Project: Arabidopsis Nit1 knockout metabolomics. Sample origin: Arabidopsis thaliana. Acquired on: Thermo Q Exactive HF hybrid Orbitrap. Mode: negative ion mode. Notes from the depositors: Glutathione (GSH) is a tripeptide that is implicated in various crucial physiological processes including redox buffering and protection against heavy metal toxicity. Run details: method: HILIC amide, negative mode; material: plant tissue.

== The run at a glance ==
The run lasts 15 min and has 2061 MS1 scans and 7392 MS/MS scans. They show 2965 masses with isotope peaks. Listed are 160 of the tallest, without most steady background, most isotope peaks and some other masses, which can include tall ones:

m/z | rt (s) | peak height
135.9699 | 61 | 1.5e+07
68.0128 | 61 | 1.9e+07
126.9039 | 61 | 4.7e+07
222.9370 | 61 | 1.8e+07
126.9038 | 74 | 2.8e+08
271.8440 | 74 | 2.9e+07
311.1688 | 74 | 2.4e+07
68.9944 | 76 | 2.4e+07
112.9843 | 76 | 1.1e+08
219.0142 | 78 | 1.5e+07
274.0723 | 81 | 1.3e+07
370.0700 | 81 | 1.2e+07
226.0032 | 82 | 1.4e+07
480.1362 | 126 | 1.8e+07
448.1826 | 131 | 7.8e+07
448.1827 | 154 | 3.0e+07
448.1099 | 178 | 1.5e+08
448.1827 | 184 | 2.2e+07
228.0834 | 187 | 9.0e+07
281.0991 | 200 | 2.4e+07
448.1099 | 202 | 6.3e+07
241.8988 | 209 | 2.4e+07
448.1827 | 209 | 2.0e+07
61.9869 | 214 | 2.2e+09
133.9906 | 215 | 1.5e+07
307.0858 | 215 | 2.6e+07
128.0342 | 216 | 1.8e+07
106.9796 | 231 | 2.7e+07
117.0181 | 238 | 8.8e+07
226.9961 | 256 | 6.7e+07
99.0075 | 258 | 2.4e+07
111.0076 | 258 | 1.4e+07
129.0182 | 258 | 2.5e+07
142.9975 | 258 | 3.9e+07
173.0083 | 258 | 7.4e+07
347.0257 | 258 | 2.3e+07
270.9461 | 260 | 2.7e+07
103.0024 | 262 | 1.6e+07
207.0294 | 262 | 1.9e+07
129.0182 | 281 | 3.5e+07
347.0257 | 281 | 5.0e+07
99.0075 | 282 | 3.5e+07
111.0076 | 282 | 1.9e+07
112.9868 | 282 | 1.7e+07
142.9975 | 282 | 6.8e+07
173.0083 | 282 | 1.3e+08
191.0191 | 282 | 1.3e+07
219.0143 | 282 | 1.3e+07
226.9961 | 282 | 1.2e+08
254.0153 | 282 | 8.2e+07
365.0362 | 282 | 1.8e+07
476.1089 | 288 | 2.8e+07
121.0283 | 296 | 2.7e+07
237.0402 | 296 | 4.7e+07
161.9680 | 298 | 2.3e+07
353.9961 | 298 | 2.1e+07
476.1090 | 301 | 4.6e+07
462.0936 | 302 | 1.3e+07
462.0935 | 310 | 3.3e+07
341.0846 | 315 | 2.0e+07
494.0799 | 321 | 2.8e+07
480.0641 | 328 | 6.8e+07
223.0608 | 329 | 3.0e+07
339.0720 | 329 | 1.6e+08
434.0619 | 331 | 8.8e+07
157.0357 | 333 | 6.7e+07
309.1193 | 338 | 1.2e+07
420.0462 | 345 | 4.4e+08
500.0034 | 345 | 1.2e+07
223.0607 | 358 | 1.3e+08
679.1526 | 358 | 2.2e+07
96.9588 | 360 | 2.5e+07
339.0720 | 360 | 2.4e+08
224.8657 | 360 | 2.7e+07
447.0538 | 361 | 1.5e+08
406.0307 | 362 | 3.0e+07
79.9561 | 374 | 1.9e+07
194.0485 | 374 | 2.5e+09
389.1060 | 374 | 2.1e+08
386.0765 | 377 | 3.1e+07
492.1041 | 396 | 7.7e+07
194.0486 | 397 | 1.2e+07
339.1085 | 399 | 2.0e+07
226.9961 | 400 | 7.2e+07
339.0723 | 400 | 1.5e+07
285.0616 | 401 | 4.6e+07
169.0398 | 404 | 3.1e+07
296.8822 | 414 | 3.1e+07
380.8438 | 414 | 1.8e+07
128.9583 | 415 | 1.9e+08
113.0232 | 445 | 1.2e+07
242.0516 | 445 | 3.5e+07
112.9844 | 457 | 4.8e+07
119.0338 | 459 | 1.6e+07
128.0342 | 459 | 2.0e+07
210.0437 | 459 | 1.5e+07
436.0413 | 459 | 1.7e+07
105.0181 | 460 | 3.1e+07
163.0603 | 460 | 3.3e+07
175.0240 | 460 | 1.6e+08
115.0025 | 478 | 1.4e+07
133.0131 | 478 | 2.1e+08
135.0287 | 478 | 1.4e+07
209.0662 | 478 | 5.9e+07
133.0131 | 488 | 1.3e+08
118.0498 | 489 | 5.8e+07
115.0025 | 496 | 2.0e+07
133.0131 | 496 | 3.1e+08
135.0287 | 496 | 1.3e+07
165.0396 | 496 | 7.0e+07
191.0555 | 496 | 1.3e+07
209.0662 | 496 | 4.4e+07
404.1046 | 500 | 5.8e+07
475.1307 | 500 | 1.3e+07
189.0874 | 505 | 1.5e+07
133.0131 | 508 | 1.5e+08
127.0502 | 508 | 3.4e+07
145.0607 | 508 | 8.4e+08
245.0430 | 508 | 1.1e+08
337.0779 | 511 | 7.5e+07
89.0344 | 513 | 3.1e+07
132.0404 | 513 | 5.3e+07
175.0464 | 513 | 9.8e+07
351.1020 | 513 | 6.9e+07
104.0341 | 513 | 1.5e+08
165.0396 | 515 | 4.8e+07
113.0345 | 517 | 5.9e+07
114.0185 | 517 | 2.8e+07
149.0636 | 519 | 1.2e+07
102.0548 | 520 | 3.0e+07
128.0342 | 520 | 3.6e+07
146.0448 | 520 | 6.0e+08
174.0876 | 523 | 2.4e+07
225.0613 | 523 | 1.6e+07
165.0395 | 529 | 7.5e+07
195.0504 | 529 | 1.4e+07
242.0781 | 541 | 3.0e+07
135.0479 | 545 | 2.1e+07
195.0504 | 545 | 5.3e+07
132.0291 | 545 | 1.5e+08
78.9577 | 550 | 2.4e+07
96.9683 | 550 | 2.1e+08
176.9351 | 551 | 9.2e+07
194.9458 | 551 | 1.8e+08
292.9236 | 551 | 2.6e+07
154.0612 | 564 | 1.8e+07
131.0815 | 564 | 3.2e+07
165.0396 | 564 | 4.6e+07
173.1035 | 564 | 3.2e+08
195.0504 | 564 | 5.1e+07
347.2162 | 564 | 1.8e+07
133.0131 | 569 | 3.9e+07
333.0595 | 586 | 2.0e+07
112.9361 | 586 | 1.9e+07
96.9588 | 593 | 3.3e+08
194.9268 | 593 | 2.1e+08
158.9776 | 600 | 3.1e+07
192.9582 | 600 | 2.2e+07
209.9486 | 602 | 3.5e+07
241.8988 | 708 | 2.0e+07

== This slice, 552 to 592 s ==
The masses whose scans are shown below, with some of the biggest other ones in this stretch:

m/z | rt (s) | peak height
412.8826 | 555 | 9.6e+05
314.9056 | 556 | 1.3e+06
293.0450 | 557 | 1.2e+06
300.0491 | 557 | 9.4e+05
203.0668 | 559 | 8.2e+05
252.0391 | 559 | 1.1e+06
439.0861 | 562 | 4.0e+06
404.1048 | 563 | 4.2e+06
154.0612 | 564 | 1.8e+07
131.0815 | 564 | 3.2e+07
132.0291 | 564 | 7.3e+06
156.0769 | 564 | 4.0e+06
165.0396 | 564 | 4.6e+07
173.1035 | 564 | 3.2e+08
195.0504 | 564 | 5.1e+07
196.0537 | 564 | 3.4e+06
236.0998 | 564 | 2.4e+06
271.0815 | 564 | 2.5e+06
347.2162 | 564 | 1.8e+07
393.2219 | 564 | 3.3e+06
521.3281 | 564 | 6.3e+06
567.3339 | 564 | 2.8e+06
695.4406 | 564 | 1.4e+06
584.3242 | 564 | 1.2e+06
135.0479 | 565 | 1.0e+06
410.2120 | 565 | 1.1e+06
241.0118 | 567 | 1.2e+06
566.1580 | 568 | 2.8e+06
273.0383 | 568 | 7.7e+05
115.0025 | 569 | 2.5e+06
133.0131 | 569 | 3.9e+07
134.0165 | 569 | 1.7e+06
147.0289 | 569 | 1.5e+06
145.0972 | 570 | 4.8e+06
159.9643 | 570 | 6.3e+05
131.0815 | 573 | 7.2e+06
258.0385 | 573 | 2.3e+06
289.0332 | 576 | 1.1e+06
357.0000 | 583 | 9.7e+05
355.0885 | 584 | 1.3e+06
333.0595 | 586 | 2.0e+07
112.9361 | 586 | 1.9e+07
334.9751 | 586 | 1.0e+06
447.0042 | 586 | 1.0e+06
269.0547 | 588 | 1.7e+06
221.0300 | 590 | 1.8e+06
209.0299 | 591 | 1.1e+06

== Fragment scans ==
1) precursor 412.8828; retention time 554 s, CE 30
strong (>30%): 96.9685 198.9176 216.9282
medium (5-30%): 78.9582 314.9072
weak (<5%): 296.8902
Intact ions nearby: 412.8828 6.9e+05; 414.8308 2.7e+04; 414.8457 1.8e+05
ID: Reads as inorganic or metal-containing ion. (p = 0.80)

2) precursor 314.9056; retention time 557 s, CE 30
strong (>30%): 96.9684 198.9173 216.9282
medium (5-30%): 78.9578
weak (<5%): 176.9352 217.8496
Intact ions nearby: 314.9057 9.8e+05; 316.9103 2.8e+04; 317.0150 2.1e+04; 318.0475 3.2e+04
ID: Reads as inorganic or metal-containing ion. (p = 0.80)

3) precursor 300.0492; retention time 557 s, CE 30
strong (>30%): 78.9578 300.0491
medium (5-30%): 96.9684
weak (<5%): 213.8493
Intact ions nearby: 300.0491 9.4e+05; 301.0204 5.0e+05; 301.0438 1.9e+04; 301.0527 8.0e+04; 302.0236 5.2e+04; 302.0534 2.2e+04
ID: C8H15NO9P-; most likely C8H16NO9P as [M-H]-. No structure assigned. (p = 0.88).
Annotated peaks:
300.0491 precursor
96.9684 H2O4P-
78.9578 O3P-
Candidates for C8H16NO9P [M-H]-, with the chance of each:
CC(=O)NC1C(O)C(CO)OC(OP(=O)(O)O)C1O, p=0.27
CC(=O)NC1C(O)OC(CO)C(O)C1OP(=O)(O)O, p=0.14
N-Acetyl-glucosamine 1-phosphate, CC(=O)NC1C(OP(=O)(O)O)OC(CO)C(O)C1O, p=0.10
COC1OC(OP(=O)(O)O)C(NC(C)=O)C(O)C1O, p=0.06
CC(=O)NCC1OC(OP(=O)(O)O)C(O)C(O)C1O, p=0.05
other, p=0.38

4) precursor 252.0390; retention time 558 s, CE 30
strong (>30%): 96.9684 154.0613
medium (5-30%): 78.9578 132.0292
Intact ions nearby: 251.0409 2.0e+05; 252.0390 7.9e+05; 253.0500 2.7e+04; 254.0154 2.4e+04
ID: Ion formula probably C6H11N3O6P-. (p = 0.82). Likely class: Carboxylic acids and derivatives.
Annotated peaks:
154.0613 C6H8N3O2- (loss of H3PO4)
96.9684 H2O4P-
78.9578 O3P-

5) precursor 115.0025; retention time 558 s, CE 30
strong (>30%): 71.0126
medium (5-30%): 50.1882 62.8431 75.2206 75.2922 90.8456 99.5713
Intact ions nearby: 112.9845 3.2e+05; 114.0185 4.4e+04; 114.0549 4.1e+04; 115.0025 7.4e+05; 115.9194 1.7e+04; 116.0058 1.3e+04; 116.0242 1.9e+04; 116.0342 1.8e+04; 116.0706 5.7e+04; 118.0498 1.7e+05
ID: C4H3O4-; most likely C4H4O4 as [M-H]-. No structure assigned. This scan alone may not settle the call. (p = 0.84).
Annotated peaks:
71.0126 C3H3O2- (loss of CO2)

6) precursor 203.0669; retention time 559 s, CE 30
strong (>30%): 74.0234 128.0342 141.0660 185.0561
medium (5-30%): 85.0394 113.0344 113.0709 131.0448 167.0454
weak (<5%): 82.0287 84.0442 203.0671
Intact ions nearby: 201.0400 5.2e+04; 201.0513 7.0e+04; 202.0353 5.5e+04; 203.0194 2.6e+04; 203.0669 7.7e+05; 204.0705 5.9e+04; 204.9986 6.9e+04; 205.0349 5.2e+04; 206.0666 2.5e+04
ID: Ion formula probably C7H11N2O5-. This spectrum alone may not be enough to confirm it. (p = 0.68).
Annotated peaks:
203.0671 precursor
185.0561 C7H9N2O4- (loss of H2O)
167.0454 C7H7N2O3- (loss of 2 H2O)
141.0660 C6H9N2O2- (loss of CH2O3)
131.0448 C4H7N2O3- (loss of C3H4O2)
128.0342 C5H6NO3- (loss of C2H5NO2)
113.0709 C5H9N2O- (loss of C2H2O4)
113.0344 C4H5N2O2- (loss of C3H6O3)
85.0394 C3H5N2O-
74.0234 C2H4NO2-

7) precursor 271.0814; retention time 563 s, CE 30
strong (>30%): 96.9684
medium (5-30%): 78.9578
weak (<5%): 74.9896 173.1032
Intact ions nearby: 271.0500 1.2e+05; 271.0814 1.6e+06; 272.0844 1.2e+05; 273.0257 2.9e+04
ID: Tentative formulas, best first: C6H16N4O6P- 0.22.

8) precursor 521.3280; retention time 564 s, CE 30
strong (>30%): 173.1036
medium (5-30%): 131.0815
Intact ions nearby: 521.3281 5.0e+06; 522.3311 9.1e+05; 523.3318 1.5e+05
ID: No annotation.

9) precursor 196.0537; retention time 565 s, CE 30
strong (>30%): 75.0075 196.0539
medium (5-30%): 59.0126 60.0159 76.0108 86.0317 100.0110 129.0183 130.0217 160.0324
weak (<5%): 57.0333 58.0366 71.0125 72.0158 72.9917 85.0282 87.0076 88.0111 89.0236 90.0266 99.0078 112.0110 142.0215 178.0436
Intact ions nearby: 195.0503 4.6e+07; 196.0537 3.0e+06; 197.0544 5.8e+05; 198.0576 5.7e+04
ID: The ion is C6H11O7-. What was isolated is the M+1 isotope of that ion.

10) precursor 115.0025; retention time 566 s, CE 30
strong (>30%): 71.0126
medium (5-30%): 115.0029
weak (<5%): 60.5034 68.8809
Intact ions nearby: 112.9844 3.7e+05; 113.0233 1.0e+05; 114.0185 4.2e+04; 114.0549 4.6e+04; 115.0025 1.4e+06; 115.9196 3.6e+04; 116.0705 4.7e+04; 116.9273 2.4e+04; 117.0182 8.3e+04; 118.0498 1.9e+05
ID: C4H3O4-; most likely C4H4O4 as [M-H]-. No structure assigned. This scan alone may not settle the call. (p = 0.78).
Annotated peaks:
115.0029 precursor
71.0126 C3H3O2- (loss of CO2)
Candidates for C4H4O4 [M-H]-, with the chance of each:
Fumaric acid, O=C(O)C=CC(=O)O, p=0.33
3-hydroxy-4-oxobut-2-enoic acid, O=CC(O)=CC(=O)O, p=0.03
other, p=0.64

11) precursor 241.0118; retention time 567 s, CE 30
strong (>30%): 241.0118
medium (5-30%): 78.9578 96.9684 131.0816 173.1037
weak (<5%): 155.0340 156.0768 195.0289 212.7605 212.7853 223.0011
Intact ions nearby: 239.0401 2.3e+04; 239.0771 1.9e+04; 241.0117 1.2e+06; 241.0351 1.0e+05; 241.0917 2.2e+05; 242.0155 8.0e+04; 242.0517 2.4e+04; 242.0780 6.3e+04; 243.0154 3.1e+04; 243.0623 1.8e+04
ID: C6H10O8P-; most likely C6H11O8P as [M-H]-. No structure assigned. (p = 0.86).
Annotated peaks:
241.0118 precursor
96.9684 H2O4P-
78.9578 O3P-
Candidates for C6H11O8P [M-H]-, with the chance of each:
Inositol cyclic phosphate, O=P1(O)OC2C(O)C(O)C(O)C(O)C2O1, p=0.13
O=C1COP(=O)(O)OCC(O)C(O)C1O, p=0.04
other, p=0.83

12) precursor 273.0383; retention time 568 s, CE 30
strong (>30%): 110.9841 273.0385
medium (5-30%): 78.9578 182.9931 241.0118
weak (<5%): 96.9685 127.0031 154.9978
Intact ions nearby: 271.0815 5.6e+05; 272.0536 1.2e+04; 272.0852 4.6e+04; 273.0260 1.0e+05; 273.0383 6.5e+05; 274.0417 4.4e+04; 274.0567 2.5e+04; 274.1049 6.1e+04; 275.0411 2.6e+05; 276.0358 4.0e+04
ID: Mass differences fit C6H10O5 to 110.9841. Small ions: 127.0031 C5H3O4-. Tentative formulas, best first: C8H14ClO8- 0.41.

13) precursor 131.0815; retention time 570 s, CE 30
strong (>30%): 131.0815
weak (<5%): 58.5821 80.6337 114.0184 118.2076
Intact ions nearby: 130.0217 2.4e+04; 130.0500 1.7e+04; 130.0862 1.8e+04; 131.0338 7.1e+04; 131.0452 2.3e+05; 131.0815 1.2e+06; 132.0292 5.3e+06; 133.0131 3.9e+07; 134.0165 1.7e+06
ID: Ion formula probably C5H11N2O2-. This scan alone may not settle the call.

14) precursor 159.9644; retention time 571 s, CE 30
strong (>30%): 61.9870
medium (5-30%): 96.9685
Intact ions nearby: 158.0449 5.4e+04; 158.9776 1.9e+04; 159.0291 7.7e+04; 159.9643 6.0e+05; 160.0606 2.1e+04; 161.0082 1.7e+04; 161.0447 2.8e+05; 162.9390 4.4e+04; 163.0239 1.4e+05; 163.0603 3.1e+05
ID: Probably not a sample metabolite as such: salt cluster ion, H3NO7P-. This scan alone may not settle the call. (p = 0.95)

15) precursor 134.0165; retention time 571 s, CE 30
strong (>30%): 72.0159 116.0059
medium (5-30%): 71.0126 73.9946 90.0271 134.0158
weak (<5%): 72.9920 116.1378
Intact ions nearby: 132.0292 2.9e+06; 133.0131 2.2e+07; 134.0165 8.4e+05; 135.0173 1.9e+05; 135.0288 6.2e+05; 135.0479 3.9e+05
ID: Mass differences fit H2O to 116.0059.

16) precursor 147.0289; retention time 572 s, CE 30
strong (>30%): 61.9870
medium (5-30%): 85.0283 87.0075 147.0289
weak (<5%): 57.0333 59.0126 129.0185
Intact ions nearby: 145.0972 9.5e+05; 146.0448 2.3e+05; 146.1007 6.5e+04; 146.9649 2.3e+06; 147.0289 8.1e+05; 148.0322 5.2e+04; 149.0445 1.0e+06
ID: The ion is C5H7O5-. Some main peaks are unassigned, so the spectrum may be mixed. The spectrum may be mixed.

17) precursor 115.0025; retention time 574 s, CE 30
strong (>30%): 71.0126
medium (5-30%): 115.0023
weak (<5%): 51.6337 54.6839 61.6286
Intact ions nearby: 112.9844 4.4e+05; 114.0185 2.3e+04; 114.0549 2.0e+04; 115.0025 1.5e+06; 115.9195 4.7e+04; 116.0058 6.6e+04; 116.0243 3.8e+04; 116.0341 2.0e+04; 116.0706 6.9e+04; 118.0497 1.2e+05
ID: C4H3O4-; most likely C4H4O4 as [M-H]-. No structure assigned. This scan alone may not settle the call. (p = 0.71).
Annotated peaks:
115.0023 precursor
71.0126 C3H3O2- (loss of CO2)
Candidates for C4H4O4 [M-H]-, with the chance of each:
Fumaric acid, O=C(O)C=CC(=O)O, p=0.27
other, p=0.73

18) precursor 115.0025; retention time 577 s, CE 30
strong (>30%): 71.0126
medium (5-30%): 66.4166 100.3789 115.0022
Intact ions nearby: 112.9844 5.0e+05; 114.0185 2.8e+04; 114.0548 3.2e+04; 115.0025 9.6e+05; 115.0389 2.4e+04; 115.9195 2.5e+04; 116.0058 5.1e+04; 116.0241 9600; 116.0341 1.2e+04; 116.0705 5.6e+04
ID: C4H3O4-; most likely C4H4O4 as [M-H]-. No structure assigned. This scan alone may not settle the call. (p = 0.76).
Annotated peaks:
115.0022 precursor
71.0126 C3H3O2- (loss of CO2)
Candidates for C4H4O4 [M-H]-, with the chance of each:
Fumaric acid, O=C(O)C=CC(=O)O, p=0.34
other, p=0.66

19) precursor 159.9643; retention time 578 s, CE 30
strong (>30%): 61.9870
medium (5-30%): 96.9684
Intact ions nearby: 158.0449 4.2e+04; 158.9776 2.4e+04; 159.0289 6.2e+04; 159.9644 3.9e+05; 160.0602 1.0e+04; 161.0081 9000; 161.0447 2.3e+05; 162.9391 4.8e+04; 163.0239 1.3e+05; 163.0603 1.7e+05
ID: Probably not a sample metabolite as such: salt cluster ion, H3NO7P-. This scan alone may not settle the call. (p = 0.95)

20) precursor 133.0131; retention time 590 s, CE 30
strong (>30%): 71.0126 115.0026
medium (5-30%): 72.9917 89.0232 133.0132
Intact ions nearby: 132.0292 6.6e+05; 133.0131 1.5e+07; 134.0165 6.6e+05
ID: The ion is C4H5O5-. (p = 0.92).
Annotated peaks:
133.0132 precursor
115.0026 C4H3O4- (loss of H2O)
89.0232 C3H5O3- (loss of CO2)
72.9917 C2HO3- (loss of C2H4O2)
71.0126 C3H3O2- (loss of CH2O3)

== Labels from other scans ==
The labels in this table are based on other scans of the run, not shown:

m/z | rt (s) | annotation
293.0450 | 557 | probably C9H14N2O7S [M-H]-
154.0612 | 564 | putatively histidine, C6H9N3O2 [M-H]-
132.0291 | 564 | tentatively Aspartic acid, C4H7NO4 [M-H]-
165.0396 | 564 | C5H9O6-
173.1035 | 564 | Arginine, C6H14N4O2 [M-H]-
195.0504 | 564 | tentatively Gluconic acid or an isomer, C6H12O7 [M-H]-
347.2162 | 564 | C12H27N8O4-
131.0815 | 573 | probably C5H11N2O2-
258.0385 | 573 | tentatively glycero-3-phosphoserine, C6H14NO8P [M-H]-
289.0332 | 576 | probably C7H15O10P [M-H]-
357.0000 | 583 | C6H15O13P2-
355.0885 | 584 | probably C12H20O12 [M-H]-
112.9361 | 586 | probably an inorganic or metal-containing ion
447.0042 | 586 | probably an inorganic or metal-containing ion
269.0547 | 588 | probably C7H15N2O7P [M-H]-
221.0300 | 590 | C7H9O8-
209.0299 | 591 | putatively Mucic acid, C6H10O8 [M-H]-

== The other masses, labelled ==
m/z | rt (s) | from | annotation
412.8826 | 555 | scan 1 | probably an inorganic or metal-containing ion
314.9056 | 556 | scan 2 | probably an inorganic or metal-containing ion
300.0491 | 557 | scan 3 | probably C8H16NO9P [M-H]-
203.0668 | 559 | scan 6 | tentatively C7H11N2O5-
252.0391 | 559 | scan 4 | tentatively C6H11N3O6P-
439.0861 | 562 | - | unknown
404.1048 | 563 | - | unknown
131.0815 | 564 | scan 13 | tentatively C5H11N2O2-
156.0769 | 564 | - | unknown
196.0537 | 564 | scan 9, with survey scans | probably an isotope peak of 195.0504
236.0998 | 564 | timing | probably [M+NO3]- of the molecule that gives 173.1035 (Arginine)
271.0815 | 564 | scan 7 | unknown
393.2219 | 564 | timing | probably [M+HCOO]- of the molecule that gives 347.2162 (C12H28N8O4)
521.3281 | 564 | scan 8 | unknown
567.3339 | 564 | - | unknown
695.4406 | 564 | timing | probably [2M-H]- of the molecule that gives 347.2162 (C12H28N8O4)
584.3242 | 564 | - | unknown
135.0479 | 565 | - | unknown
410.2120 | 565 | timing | probably [M+NO3]- of the molecule that gives 347.2162 (C12H28N8O4)
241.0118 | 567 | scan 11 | probably C6H11O8P [M-H]-
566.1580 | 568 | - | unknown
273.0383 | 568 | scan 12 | unknown
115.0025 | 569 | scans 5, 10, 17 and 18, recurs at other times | probably C4H4O4 [M-H]- (perhaps background, or a peak's tail)
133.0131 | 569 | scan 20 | C4H5O5-
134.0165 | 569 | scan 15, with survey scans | probably an isotope peak of 133.0131
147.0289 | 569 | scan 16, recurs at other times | probably C5H7O5- (the spectrum may be mixed) (perhaps background, or a peak's tail)
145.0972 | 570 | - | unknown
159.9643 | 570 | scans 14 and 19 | probably a salt cluster ion
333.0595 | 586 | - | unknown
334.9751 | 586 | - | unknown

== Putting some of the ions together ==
- At 564 s, 2 masses probably come from one molecule, Arginine (C6H14N4O2): 173.1035 [M-H]- and 236.0998 [M+NO3]-.
- At 564 s, 4 masses probably come from one molecule, C12H28N8O4: 347.2162 [M-H]-, 393.2219 [M+HCOO]-, 410.2120 [M+NO3]- and 695.4406 [2M-H]-.